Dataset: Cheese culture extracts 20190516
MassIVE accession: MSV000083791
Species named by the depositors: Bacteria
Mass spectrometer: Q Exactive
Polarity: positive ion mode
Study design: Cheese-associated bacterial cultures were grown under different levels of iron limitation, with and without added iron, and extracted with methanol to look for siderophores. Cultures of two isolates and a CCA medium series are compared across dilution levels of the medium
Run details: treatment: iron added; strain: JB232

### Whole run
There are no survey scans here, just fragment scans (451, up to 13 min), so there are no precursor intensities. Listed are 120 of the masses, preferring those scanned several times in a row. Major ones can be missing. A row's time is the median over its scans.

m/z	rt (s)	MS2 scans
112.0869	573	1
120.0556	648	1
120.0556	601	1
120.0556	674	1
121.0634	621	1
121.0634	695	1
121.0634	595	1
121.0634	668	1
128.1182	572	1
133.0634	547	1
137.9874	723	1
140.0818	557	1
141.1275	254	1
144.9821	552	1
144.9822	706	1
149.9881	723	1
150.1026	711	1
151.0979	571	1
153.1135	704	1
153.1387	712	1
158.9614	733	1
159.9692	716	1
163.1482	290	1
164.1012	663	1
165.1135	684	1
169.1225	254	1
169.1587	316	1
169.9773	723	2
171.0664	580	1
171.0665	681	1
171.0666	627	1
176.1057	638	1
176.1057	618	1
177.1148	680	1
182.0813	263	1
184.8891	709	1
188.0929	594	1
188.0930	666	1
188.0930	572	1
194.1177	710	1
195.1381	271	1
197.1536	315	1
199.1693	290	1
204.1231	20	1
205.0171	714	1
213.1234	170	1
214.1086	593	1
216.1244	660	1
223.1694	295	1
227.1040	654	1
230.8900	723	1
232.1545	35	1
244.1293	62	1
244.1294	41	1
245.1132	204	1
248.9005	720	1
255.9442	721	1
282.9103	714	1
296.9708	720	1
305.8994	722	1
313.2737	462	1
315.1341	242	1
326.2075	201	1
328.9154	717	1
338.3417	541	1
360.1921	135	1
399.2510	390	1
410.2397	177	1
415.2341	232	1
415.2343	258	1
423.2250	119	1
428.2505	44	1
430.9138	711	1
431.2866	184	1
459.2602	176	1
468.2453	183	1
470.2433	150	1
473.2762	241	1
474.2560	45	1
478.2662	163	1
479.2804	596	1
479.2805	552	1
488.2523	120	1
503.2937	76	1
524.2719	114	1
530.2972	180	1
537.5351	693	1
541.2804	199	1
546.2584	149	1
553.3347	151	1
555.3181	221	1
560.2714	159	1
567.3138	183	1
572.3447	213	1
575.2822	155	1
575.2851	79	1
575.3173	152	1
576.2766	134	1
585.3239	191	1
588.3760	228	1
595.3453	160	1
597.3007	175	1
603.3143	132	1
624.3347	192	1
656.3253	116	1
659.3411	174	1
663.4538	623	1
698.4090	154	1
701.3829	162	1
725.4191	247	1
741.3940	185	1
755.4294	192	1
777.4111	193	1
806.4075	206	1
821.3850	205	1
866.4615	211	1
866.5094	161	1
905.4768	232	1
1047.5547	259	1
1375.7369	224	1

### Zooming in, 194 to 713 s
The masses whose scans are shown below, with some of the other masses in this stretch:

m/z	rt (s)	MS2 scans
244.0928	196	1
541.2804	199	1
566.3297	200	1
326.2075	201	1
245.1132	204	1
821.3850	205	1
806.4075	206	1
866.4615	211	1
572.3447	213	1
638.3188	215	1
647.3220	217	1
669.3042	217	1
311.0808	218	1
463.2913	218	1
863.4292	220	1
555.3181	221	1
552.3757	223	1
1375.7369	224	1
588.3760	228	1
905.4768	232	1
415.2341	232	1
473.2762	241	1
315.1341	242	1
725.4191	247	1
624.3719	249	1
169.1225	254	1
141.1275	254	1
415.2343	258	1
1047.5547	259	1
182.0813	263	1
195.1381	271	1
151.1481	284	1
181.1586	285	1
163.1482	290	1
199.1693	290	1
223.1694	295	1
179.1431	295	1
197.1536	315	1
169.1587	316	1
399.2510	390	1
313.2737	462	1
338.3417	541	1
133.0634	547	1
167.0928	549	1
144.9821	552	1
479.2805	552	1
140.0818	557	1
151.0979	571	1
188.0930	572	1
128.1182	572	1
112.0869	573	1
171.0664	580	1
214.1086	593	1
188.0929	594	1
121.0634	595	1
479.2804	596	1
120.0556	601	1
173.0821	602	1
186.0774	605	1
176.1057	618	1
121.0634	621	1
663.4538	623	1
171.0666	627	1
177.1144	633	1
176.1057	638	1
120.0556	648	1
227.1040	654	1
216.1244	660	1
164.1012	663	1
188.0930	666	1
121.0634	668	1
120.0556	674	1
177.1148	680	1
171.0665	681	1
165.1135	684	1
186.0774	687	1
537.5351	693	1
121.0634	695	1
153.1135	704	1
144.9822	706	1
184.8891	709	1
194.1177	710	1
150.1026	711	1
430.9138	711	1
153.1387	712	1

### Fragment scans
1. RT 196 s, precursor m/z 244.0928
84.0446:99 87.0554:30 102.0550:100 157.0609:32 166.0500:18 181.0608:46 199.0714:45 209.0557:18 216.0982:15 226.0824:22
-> Ion formula C9H14N3O5+; adduct and structure open.
Peak assignments:
- 84.0446 C4H6NO+
- 87.0554 C3H7N2O+
- 102.0550 C4H8NO2+
- 157.0609 C6H9N2O3+ loss of C3H5NO2
- 166.0500 C8H8NO3+ loss of CH6N2O2
- 181.0608 C8H9N2O3+ loss of CH5NO2
- 199.0714 C8H11N2O4+ loss of CH3NO
- 209.0557 C9H9N2O4+ loss of H2O + NH3
- 216.0982 C8H14N3O4+ loss of CO
- 226.0824 C9H12N3O4+ loss of H2O

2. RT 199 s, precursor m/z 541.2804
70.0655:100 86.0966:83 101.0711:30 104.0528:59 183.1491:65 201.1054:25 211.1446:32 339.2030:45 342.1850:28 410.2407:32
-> Likely formula C24H40N6O6S ([M+H]+, ion C24H41N6O6S+).
Peak assignments:
- 70.0655 C4H8N+
- 86.0966 C5H12N+
- 101.0711 C4H9N2O+
- 104.0528 C4H10NS+
- 183.1491 C10H19N2O+
- 201.1054 C9H17N2OS+
- 211.1446 C11H19N2O2+
- 339.2030 C16H27N4O4+
- 342.1850 C16H28N3O3S+
- 410.2407 C19H32N5O5+

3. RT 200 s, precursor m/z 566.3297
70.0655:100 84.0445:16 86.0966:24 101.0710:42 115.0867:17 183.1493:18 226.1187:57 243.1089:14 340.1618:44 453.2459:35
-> Likely formula C26H43N7O7 ([M+H]+, ion C26H44N7O7+). Class: Carboxylic acids and derivatives.
Peak assignments:
- 70.0655 C4H8N+
- 84.0445 C4H6NO+
- 86.0966 C5H12N+
- 101.0710 C4H9N2O+
- 115.0867 C5H11N2O+
- 183.1493 C10H19N2O+
- 226.1187 C10H16N3O3+
- 243.1089 C9H15N4O4+
- 340.1618 C14H22N5O5+
- 453.2459 C20H33N6O6+

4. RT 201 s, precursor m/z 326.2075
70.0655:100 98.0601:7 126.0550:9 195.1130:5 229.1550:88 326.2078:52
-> Ion formula C16H28N3O4+; adduct and structure open.
Peak assignments:
- 70.0655 C4H8N+
- 98.0601 C5H8NO+
- 126.0550 C6H8NO2+
- 195.1130 C10H15N2O2+
- 229.1550 C11H21N2O3+ loss of C5H7NO
- 326.2078 C16H28N3O4+ (precursor)

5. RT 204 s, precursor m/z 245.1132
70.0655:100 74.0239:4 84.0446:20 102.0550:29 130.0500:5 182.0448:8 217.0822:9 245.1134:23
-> Likely formula C10H16N2O5 ([M+H]+, ion C10H17N2O5+).
Structure candidates for C10H16N2O5 [M+H]+, most likely first:
- Prolylglutamic acid, O=C(O)CCC(NC(=O)C1CCCN1)C(=O)O, p=0.15
- none of these, p=0.85
Peak assignments:
- 70.0655 C4H8N+
- 74.0239 C2H4NO2+
- 84.0446 C4H6NO+
- 102.0550 C4H8NO2+
- 130.0500 C5H8NO3+
- 182.0448 C8H8NO4+
- 217.0822 C8H13N2O5+ loss of C2H4
- 245.1134 C10H17N2O5+ (precursor)

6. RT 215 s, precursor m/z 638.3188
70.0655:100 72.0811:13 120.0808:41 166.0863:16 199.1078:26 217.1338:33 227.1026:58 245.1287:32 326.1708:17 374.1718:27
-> Likely formula C33H43N5O8 ([M+H]+, ion C33H44N5O8+).
Structure candidates for C33H43N5O8 [M+H]+, most likely first:
- CC(C)C(NC(=O)C(CCC(=O)O)NC(=O)C1CCCN1C(=O)C(N)Cc1ccccc1)C(=O)NC(Cc1ccccc1)C(=O)O (in silico), p=0.19
- none of these, p=0.81
Peak assignments:
- 70.0655 C4H8N+
- 72.0811 C4H10N+
- 120.0808 C8H10N+
- 166.0863 C9H12NO2+
- 199.1078 C9H15N2O3+
- 217.1338 C13H17N2O+
- 227.1026 C10H15N2O4+
- 245.1287 C14H17N2O2+
- 326.1708 C15H24N3O5+
- 374.1718 C19H24N3O5+

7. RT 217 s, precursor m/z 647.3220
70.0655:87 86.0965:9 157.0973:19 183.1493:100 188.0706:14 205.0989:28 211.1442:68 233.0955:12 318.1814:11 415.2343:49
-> Likely formula C31H46N6O7S ([M+H]+, ion C31H47N6O7S+).
Peak assignments:
- 70.0655 C4H8N+
- 86.0965 C5H12N+
- 157.0973 C7H13N2O2+
- 183.1493 C10H19N2O+
- 188.0706 C11H10NO2+
- 211.1442 C11H19N2O2+
- 318.1814 C17H24N3O3+

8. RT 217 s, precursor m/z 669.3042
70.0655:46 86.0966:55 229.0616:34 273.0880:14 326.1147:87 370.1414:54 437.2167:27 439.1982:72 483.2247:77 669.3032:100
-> Appears at about the same time as scan 7, and the two masses fit one molecule, C31H46N6O7S, as [M+H]+ there and [M+Na]+ here. So this ion is probably C31H46N6NaO7S+.
Peak assignments:
- 70.0655 C4H8N+
- 86.0966 C5H12N+
- 669.3032 C31H46N6NaO7S+ (precursor)

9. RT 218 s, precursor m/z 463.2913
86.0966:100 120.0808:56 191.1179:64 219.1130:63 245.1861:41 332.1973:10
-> Likely formula C24H38N4O5 ([M+H]+, ion C24H39N4O5+).
Structure candidates for C24H38N4O5 [M+H]+, most likely first:
- CC(C)CC(NC(=O)C(CC(C)C)NC(=O)C(Cc1ccccc1)NC(=O)C(C)N)C(=O)O (in silico), p=0.14
- CCC(C)C(NC(=O)C(CC(C)C)NC(=O)C(Cc1ccccc1)NC(=O)C(C)N)C(=O)O (in silico), p=0.04
- none of these, p=0.82
Peak assignments:
- 86.0966 C5H12N+
- 120.0808 C8H10N+
- 191.1179 C11H15N2O+
- 219.1130 C12H15N2O2+
- 245.1861 C12H25N2O3+
- 332.1973 C18H26N3O3+

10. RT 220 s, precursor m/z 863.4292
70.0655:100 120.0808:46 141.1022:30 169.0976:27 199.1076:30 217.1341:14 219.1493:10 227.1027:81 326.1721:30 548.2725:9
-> Likely formula C43H58N8O11 ([M+H]+, ion C43H59N8O11+).
Peak assignments:
- 70.0655 C4H8N+
- 120.0808 C8H10N+
- 141.1022 C7H13N2O+
- 169.0976 C8H13N2O2+
- 199.1076 C9H15N2O3+
- 217.1341 C13H17N2O+
- 219.1493 C13H19N2O+
- 227.1027 C10H15N2O4+
- 548.2725 C26H38N5O8+

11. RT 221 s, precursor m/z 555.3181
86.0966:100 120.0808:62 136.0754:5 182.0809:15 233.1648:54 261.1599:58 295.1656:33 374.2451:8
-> Likely formula C30H42N4O6 ([M+H]+, ion C30H43N4O6+). Class: Polypeptides.
Structure candidates for C30H42N4O6 [M+H]+, most likely first:
- CC(C)CC(NC(=O)C(N)Cc1ccccc1)C(=O)NC(CC(C)C)C(=O)NC(Cc1ccc(O)cc1)C(=O)O (in silico), p=0.07
- CCC(C)C(NC(=O)C(N)Cc1ccccc1)C(=O)NC(CC(C)C)C(=O)NC(Cc1ccc(O)cc1)C(=O)O (in silico), p=0.04
- none of these, p=0.89
Peak assignments:
- 86.0966 C5H12N+
- 120.0808 C8H10N+
- 136.0754 C8H10NO+
- 182.0809 C9H12NO3+
- 233.1648 C14H21N2O+
- 261.1599 C15H21N2O2+
- 295.1656 C15H23N2O4+

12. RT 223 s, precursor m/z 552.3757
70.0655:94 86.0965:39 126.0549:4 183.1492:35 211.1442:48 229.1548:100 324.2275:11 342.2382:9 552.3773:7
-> Likely formula C28H49N5O6 ([M+H]+, ion C28H50N5O6+).
Structure candidates for C28H49N5O6 [M+H]+, most likely first:
- CC(C)CC(N)C(=O)N1CCCC1C(=O)NC(CC(C)C)C(=O)N1CCCC1C(=O)NC(CC(C)C)C(=O)O, p=0.22
- CCC(C)C(N)C(=O)N1CCCC1C(=O)NC(C(=O)N1CCCC1C(=O)NC(C(=O)O)C(C)CC)C(C)CC (in silico), p=0.14
- none of these, p=0.64
Peak assignments:
- 70.0655 C4H8N+
- 86.0965 C5H12N+
- 126.0549 C6H8NO2+
- 183.1492 C10H19N2O+
- 211.1442 C11H19N2O2+
- 229.1548 C11H21N2O3+
- 324.2275 C17H30N3O3+
- 342.2382 C17H32N3O4+
- 552.3773 C28H50N5O6+ (precursor)

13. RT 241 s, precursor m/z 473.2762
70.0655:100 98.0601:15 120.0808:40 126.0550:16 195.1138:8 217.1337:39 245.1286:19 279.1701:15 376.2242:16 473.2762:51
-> Likely formula C25H36N4O5 ([M+H]+, ion C25H37N4O5+).
Structure candidates for C25H36N4O5 [M+H]+, most likely first:
- CC(C)CC(NC(=O)C(Cc1ccccc1)NC(=O)C1CCCN1C(=O)C1CCCN1)C(=O)O (in silico), p=0.16
- CCC(C)C(NC(=O)C(Cc1ccccc1)NC(=O)C1CCCN1C(=O)C1CCCN1)C(=O)O (in silico), p=0.07
- none of these, p=0.77
Peak assignments:
- 70.0655 C4H8N+
- 98.0601 C5H8NO+
- 120.0808 C8H10N+
- 126.0550 C6H8NO2+
- 195.1138 C10H15N2O2+
- 217.1337 C13H17N2O+
- 245.1286 C14H17N2O2+
- 279.1701 C15H23N2O3+
- 376.2242 C20H30N3O4+ loss of C5H7NO
- 473.2762 C25H37N4O5+ (precursor)

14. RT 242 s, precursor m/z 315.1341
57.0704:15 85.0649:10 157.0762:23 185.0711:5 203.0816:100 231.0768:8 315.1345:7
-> Likely formula C17H18N2O4 ([M+H]+, ion C17H19N2O4+).
Peak assignments:
- 57.0704 C4H9+
- 85.0649 C5H9O+
- 157.0762 C10H9N2+
- 185.0711 C11H9N2O+
- 203.0816 C11H11N2O2+
- 231.0768 C12H11N2O3+ loss of C5H8O
- 315.1345 C17H19N2O4+ (precursor)

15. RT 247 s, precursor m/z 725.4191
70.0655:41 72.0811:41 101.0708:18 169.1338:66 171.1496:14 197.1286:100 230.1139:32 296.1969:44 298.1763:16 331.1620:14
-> Likely formula C33H56N8O10 ([M+H]+, ion C33H57N8O10+).
Peak assignments:
- 70.0655 C4H8N+
- 72.0811 C4H10N+
- 101.0708 C4H9N2O+
- 169.1338 C9H17N2O+
- 171.1496 C9H19N2O+
- 197.1286 C10H17N2O2+
- 230.1139 C9H16N3O4+
- 296.1969 C15H26N3O3+
- 298.1763 C14H24N3O4+

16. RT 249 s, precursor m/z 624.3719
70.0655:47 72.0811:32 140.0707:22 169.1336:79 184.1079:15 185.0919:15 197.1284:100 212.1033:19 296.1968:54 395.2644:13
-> Likely formula C29H49N7O8 ([M+H]+, ion C29H50N7O8+). Class: Carboxylic acids and derivatives.
Structure candidates for C29H49N7O8 [M+H]+, most likely first:
- CC(C)C1NC(=O)C(C(C)C)NC(=O)C(C(C)C)NC(=O)C2CCCN2C(=O)C(C(C)O)NC(=O)C(CCC(N)=O)NC1=O (in silico), p=0.13
- none of these, p=0.87
Peak assignments:
- 70.0655 C4H8N+
- 72.0811 C4H10N+
- 140.0707 C7H10NO2+
- 169.1336 C9H17N2O+
- 184.1079 C8H14N3O2+
- 185.0919 C8H13N2O3+
- 197.1284 C10H17N2O2+
- 212.1033 C9H14N3O3+
- 296.1968 C15H26N3O3+

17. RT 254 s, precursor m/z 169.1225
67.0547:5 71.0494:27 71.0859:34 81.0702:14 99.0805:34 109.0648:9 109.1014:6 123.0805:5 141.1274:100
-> Ion formula C10H17O2+; adduct and structure open.
Peak assignments:
- 67.0547 C5H7+
- 71.0494 C4H7O+ loss of C6H10O
- 71.0859 C5H11+ loss of C5H6O2
- 81.0702 C6H9+ loss of C4H8O2
- 99.0805 C6H11O+ loss of C4H6O
- 109.0648 C7H9O+ loss of C3H8O
- 109.1014 C8H13+ loss of C2H4O2
- 123.0805 C8H11O+ loss of C2H6O
- 141.1274 C9H17O+ loss of CO

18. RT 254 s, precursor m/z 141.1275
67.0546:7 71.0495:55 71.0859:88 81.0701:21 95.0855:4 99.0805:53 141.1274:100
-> Ion formula C9H17O+; adduct and structure open. Possibly formed in the source.
Peak assignments:
- 67.0546 C5H7+ loss of C4H10O
- 71.0495 C4H7O+ loss of C5H10
- 71.0859 C5H11+ loss of C4H6O
- 81.0701 C6H9+ loss of C3H8O
- 95.0855 C7H11+ loss of C2H6O
- 99.0805 C6H11O+ loss of C3H6
- 141.1274 C9H17O+ (precursor)

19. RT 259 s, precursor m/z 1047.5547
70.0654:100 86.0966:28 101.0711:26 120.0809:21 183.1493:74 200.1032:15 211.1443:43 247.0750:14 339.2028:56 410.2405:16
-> Ion formula C49H79N10O13S+; adduct and structure open.
Peak assignments:
- 70.0654 C4H8N+
- 86.0966 C5H12N+
- 101.0711 C4H9N2O+
- 120.0809 C8H10N+
- 183.1493 C10H19N2O+

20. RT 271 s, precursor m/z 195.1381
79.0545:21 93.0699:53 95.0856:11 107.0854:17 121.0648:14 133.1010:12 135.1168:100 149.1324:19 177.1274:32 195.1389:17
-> Ion formula C12H19O2+; adduct and structure open.
Peak assignments:
- 79.0545 C6H7+
- 93.0699 C7H9+
- 95.0856 C7H11+
- 107.0854 C8H11+ loss of C4H8O2
- 121.0648 C8H9O+ loss of C4H10O
- 133.1010 C10H13+ loss of C2H6O2
- 135.1168 C10H15+ loss of C2H4O2
- 149.1324 C11H17+ loss of CH2O2
- 177.1274 C12H17O+ loss of H2O
- 195.1389 C12H19O2+ (precursor)

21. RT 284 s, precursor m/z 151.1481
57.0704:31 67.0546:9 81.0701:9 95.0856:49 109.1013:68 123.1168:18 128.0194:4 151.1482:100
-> Ion formula C11H19+; adduct and structure open.
Peak assignments:
- 57.0704 C4H9+ loss of C7H10
- 67.0546 C5H7+ loss of C6H12
- 81.0701 C6H9+ loss of C5H10
- 95.0856 C7H11+ loss of C4H8
- 109.1013 C8H13+ loss of C3H6
- 123.1168 C9H15+ loss of C2H4
- 151.1482 C11H19+ (precursor)

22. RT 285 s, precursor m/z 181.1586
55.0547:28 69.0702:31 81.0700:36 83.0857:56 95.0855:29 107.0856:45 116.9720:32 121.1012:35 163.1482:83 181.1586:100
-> Ion formula C12H21O+; adduct and structure open.
Peak assignments:
- 55.0547 C4H7+
- 69.0702 C5H9+
- 81.0700 C6H9+
- 83.0857 C6H11+ loss of C6H10O
- 95.0855 C7H11+ loss of C5H10O
- 107.0856 C8H11+ loss of C4H10O
- 121.1012 C9H13+ loss of C3H8O
- 163.1482 C12H19+ loss of H2O
- 181.1586 C12H21O+ (precursor)

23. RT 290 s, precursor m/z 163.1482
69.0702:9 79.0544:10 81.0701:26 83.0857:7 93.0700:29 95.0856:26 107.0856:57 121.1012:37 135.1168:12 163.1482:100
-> Ion formula C12H19+; adduct and structure open.
Peak assignments:
- 69.0702 C5H9+ loss of C7H10
- 79.0544 C6H7+ loss of C6H12
- 81.0701 C6H9+ loss of C6H10
- 83.0857 C6H11+ loss of C6H8
- 93.0700 C7H9+ loss of C5H10
- 95.0856 C7H11+ loss of C5H8
- 107.0856 C8H11+ loss of C4H8
- 121.1012 C9H13+ loss of C3H6
- 135.1168 C10H15+ loss of C2H4
- 163.1482 C12H19+ (precursor)

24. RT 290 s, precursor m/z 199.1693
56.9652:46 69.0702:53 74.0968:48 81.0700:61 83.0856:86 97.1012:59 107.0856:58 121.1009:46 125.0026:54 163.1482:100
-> Ion formula C12H23O2+; adduct and structure open.
Structure candidates, most likely first:
- 5-Dodecanolide, CCCCCCCC1CCCC(=O)O1 as [M+H]+, p=0.09
- 3-hydroxylauric acid, CCCCCCCCCC(O)CC(=O)O as [M+H-H2O]+, p=0.06
- 12-Hydroxy lauric acid, O=C(O)CCCCCCCCCCCO as [M+H-H2O]+, p=0.04
- none of these, p=0.81
Peak assignments:
- 69.0702 C5H9+
- 81.0700 C6H9+
- 83.0856 C6H11+
- 97.1012 C7H13+
- 107.0856 C8H11+
- 121.1009 C9H13+
- 163.1482 C12H19+ loss of 2 H2O

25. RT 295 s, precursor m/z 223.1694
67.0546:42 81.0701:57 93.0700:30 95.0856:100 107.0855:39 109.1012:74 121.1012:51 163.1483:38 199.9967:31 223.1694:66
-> Ion formula C14H23O2+; adduct and structure open.
Peak assignments:
- 67.0546 C5H7+
- 81.0701 C6H9+
- 93.0700 C7H9+
- 95.0856 C7H11+
- 107.0855 C8H11+
- 109.1012 C8H13+
- 121.1012 C9H13+
- 163.1483 C12H19+ loss of C2H4O2
- 223.1694 C14H23O2+ (precursor)

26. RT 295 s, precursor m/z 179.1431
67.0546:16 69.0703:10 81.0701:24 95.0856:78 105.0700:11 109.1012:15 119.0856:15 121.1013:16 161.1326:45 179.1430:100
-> Ion formula C12H19O+; adduct and structure open.
Peak assignments:
- 67.0546 C5H7+
- 69.0703 C5H9+
- 81.0701 C6H9+ loss of C6H10O
- 95.0856 C7H11+ loss of C5H8O
- 105.0700 C8H9+ loss of C4H10O
- 109.1012 C8H13+ loss of C4H6O
- 119.0856 C9H11+ loss of C3H8O
- 121.1013 C9H13+ loss of C3H6O
- 161.1326 C12H17+ loss of H2O
- 179.1430 C12H19O+ (precursor)

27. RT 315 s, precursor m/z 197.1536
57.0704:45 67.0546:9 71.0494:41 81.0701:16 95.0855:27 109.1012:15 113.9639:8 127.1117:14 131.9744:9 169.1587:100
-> Ion formula C12H21O2+; adduct and structure open.
Peak assignments:
- 57.0704 C4H9+
- 67.0546 C5H7+
- 71.0494 C4H7O+
- 81.0701 C6H9+
- 95.0855 C7H11+
- 109.1012 C8H13+ loss of C4H8O2
- 127.1117 C8H15O+ loss of C4H6O
- 169.1587 C11H21O+ loss of CO

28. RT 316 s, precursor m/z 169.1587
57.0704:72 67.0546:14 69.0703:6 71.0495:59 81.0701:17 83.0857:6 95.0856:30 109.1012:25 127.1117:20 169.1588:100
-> Ion formula C11H21O+; adduct and structure open. Possibly formed in the source.
Peak assignments:
- 57.0704 C4H9+
- 67.0546 C5H7+
- 69.0703 C5H9+
- 71.0495 C4H7O+ loss of C7H14
- 81.0701 C6H9+ loss of C5H12O
- 83.0857 C6H11+ loss of C5H10O
- 95.0856 C7H11+ loss of C4H10O
- 109.1012 C8H13+ loss of C3H8O
- 127.1117 C8H15O+ loss of C3H6
- 169.1588 C11H21O+ (precursor)

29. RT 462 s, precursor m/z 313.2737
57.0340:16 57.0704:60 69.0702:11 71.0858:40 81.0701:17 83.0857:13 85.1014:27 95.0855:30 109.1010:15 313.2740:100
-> Ion formula C19H37O3+; adduct and structure open.
Peak assignments:
- 57.0340 C3H5O+
- 57.0704 C4H9+
- 69.0702 C5H9+
- 71.0858 C5H11+
- 81.0701 C6H9+
- 83.0857 C6H11+
- 85.1014 C6H13+
- 95.0855 C7H11+
- 109.1010 C8H13+
- 313.2740 C19H37O3+ (precursor)

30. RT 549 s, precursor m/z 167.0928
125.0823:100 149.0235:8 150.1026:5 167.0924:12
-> Ion formula C7H11N4O+; adduct and structure open.
Peak assignments:
- 125.0823 C5H9N4+ loss of C2H2O
- 167.0924 C7H11N4O+ (precursor)

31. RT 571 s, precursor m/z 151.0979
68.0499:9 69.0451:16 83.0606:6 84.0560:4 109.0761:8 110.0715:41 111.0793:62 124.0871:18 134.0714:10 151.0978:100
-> Ion formula C7H11N4+; adduct and structure open.
Peak assignments:
- 68.0499 C4H6N+ loss of C3H5N3
- 69.0451 C3H5N2+ loss of C4H6N2
- 83.0606 C4H7N2+ loss of C3H4N2
- 84.0560 C3H6N3+ loss of C4H5N
- 109.0761 C6H9N2+ loss of CH2N2
- 110.0715 C5H8N3+ loss of C2H3N
- 124.0871 C6H10N3+ loss of HCN
- 134.0714 C7H8N3+ loss of NH3
- 151.0978 C7H11N4+ (precursor)

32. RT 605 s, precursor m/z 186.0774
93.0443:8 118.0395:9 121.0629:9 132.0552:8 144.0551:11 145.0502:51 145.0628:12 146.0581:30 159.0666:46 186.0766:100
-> Ion formula C9H8N5+; adduct and structure open.
Peak assignments:
- 93.0443 C5H5N2+ loss of C4H3N3
- 118.0395 C6H4N3+ loss of C3H4N2
- 132.0552 C7H6N3+ loss of C2H2N2
- 144.0551 C8H6N3+ loss of CH2N2
- 145.0502 C7H5N4+ loss of C2H3N
- 145.0628 C8H7N3+•
- 146.0581 C7H6N4+•
- 159.0666 C8H7N4+ loss of HCN
- 186.0766 C9H8N5+ (precursor)

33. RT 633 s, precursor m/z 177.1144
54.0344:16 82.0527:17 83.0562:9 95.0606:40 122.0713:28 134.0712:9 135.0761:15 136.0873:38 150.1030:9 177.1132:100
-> Ion formula C9H13N4+; adduct and structure open.
Peak assignments:
- 54.0344 C3H4N+
- 95.0606 C5H7N2+ loss of C4H6N2
- 122.0713 C6H8N3+ loss of C3H5N
- 134.0712 C7H8N3+ loss of C2H5N
- 136.0873 C7H10N3+ loss of C2H3N
- 150.1030 C8H12N3+ loss of HCN
- 177.1132 C9H13N4+ (precursor)

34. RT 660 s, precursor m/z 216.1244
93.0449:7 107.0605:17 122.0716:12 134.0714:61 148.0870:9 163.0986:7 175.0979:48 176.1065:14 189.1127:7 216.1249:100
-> Ion formula C11H14N5+; adduct and structure open.
Peak assignments:
- 93.0449 C5H5N2+
- 107.0605 C6H7N2+
- 122.0716 C6H8N3+ loss of C5H6N2
- 134.0714 C7H8N3+ loss of C4H6N2
- 148.0870 C8H10N3+ loss of C3H4N2
- 163.0986 C8H11N4+ loss of C3H3N
- 175.0979 C9H11N4+ loss of C2H3N
- 176.1065 C9H12N4+•
- 189.1127 C10H13N4+ loss of HCN
- 216.1249 C11H14N5+ (precursor)

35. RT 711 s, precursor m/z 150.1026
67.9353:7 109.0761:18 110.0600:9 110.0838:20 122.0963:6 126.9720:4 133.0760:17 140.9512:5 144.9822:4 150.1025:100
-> Ion formula C8H12N3+; adduct and structure open.
Peak assignments:
- 109.0761 C6H9N2+ loss of C2H3N
- 133.0760 C8H9N2+ loss of NH3
- 150.1025 C8H12N3+ (precursor)

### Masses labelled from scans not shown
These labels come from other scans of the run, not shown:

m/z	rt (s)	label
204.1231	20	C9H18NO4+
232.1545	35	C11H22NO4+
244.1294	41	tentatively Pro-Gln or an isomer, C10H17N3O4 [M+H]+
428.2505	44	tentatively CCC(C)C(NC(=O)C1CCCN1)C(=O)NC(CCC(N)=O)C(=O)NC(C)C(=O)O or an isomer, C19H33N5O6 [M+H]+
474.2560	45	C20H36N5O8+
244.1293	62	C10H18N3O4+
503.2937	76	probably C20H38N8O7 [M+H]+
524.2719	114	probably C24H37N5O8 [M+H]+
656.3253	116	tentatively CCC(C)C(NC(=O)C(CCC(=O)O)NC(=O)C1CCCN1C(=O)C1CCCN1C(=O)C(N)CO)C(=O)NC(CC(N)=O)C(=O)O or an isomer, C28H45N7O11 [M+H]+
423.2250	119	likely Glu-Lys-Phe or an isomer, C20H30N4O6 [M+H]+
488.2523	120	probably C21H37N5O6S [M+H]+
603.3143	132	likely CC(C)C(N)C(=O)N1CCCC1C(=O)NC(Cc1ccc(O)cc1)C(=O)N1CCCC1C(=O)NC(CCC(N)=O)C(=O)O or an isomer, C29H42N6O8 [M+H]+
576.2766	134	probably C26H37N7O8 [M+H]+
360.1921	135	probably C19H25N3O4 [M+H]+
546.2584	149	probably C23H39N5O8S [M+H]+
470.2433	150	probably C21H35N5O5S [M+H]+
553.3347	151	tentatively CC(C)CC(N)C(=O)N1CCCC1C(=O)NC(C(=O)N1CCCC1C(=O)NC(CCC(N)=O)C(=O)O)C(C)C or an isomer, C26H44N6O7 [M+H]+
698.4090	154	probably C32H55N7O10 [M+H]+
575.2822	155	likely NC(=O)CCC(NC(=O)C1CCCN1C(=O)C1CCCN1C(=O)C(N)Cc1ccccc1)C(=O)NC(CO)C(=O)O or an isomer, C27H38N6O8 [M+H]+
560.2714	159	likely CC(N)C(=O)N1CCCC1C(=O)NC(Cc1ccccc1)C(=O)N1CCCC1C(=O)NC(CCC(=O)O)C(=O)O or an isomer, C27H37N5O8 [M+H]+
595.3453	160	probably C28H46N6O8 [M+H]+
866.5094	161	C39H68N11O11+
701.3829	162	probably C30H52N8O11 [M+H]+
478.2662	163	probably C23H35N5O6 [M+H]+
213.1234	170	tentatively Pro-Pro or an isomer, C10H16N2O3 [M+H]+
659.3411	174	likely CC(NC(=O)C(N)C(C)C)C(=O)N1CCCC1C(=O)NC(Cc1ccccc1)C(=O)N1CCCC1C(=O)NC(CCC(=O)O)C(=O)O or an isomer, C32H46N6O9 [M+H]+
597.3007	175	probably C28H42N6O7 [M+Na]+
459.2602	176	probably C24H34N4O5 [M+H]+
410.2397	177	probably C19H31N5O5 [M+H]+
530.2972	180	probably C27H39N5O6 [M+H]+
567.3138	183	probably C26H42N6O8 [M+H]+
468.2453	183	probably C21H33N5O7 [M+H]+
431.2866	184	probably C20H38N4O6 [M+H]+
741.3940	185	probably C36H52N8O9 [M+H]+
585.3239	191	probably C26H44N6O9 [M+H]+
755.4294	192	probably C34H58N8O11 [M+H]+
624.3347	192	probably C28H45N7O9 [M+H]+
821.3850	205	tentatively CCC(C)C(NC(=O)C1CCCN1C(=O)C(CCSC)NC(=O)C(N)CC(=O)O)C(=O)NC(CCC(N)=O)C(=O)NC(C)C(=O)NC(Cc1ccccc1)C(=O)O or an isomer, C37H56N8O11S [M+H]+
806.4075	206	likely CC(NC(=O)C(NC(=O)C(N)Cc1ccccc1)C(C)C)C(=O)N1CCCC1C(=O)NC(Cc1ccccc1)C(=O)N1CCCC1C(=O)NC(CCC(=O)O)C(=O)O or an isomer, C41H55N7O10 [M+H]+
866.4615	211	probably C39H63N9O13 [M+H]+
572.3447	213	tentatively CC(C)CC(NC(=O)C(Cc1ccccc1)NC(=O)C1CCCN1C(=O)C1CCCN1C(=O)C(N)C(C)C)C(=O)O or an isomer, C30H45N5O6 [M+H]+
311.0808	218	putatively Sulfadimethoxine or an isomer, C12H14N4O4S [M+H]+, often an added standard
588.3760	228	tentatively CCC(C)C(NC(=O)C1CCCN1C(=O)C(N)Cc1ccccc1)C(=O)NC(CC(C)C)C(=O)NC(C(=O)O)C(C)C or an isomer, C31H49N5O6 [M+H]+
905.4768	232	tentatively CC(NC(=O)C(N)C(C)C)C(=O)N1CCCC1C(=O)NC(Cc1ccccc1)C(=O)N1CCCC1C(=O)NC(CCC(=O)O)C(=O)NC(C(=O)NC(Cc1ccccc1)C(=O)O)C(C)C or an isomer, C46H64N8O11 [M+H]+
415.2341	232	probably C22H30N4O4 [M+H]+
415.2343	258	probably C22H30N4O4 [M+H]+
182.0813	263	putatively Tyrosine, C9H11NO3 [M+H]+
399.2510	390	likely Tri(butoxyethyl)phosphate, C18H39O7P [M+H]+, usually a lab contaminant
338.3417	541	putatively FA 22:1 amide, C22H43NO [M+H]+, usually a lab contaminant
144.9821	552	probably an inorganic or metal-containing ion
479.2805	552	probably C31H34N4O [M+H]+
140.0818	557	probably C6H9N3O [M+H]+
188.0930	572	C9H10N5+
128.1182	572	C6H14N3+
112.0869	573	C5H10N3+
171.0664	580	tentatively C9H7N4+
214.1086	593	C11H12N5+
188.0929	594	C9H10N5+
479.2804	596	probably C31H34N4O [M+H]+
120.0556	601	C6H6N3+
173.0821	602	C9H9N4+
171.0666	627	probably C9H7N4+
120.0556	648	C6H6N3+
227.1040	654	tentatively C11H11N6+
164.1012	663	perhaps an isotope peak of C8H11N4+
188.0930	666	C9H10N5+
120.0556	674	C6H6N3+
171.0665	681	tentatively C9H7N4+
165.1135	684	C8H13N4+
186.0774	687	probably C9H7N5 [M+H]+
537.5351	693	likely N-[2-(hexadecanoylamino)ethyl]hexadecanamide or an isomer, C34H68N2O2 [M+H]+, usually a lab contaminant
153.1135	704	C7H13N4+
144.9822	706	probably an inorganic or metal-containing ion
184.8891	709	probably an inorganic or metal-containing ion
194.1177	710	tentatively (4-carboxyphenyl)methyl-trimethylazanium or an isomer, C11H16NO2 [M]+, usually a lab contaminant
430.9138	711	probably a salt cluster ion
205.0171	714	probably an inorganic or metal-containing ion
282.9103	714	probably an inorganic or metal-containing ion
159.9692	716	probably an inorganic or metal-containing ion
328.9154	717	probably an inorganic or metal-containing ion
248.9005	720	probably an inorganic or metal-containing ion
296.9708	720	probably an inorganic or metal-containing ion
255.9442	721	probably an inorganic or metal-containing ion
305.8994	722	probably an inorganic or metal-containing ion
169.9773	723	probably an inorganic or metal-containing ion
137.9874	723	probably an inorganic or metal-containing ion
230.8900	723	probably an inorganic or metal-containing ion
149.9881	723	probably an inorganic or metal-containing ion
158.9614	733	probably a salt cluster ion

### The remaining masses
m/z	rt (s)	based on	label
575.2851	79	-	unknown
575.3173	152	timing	probably [M+Na]+ of the molecule that gives 553.3347 (C26H44N6O7)
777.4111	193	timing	probably [M+Na]+ of the molecule that gives 755.4294 (C34H58N8O11)
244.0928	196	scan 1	C9H14N3O5+
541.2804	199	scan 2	probably C24H40N6O6S [M+H]+
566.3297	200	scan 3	probably C26H43N7O7 [M+H]+
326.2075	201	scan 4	C16H28N3O4+
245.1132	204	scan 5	probably C10H16N2O5 [M+H]+
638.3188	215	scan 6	probably C33H43N5O8 [M+H]+
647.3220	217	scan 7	probably C31H46N6O7S [M+H]+
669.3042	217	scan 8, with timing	probably [M+Na]+ of the molecule that gives 647.3220 (C31H46N6O7S)
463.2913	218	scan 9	probably C24H38N4O5 [M+H]+
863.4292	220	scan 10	probably C43H58N8O11 [M+H]+
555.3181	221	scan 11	probably C30H42N4O6 [M+H]+
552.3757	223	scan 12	probably C28H49N5O6 [M+H]+
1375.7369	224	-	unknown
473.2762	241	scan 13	probably C25H36N4O5 [M+H]+
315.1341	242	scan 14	probably C17H18N2O4 [M+H]+
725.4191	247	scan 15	probably C33H56N8O10 [M+H]+
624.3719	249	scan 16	probably C29H49N7O8 [M+H]+
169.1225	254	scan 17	C10H17O2+
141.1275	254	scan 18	C9H17O+
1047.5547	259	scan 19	C49H79N10O13S+
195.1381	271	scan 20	C12H19O2+
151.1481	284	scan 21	C11H19+
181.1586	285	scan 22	C12H21O+
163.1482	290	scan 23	C12H19+
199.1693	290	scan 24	C12H23O2+
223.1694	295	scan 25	C14H23O2+
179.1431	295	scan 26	C12H19O+
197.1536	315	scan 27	C12H21O2+
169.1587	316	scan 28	C11H21O+
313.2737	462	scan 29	C19H37O3+
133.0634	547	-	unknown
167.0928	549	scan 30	C7H11N4O+
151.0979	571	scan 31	C7H11N4+
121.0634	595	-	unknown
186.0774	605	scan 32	C9H8N5+
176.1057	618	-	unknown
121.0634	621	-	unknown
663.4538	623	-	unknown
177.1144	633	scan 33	C9H13N4+
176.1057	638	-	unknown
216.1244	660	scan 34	C11H14N5+
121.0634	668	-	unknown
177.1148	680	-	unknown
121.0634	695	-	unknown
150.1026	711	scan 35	C8H12N3+
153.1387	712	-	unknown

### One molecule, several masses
- At 151 s, 2 masses probably come from one molecule, tentatively CC(C)CC(N)C(=O)N1CCCC1C(=O)NC(C(=O)N1CCCC1C(=O)NC(CCC(N)=O)C(=O)O)C(C)C or an isomer (C26H44N6O7): 553.3347 [M+H]+ and 575.3173 [M+Na]+.
- At 192 s, 2 masses probably come from one molecule, C34H58N8O11: 755.4294 [M+H]+ and 777.4111 [M+Na]+.
- At 217 s, 2 masses probably come from one molecule, C31H46N6O7S: 647.3220 [M+H]+ and 669.3042 [M+Na]+.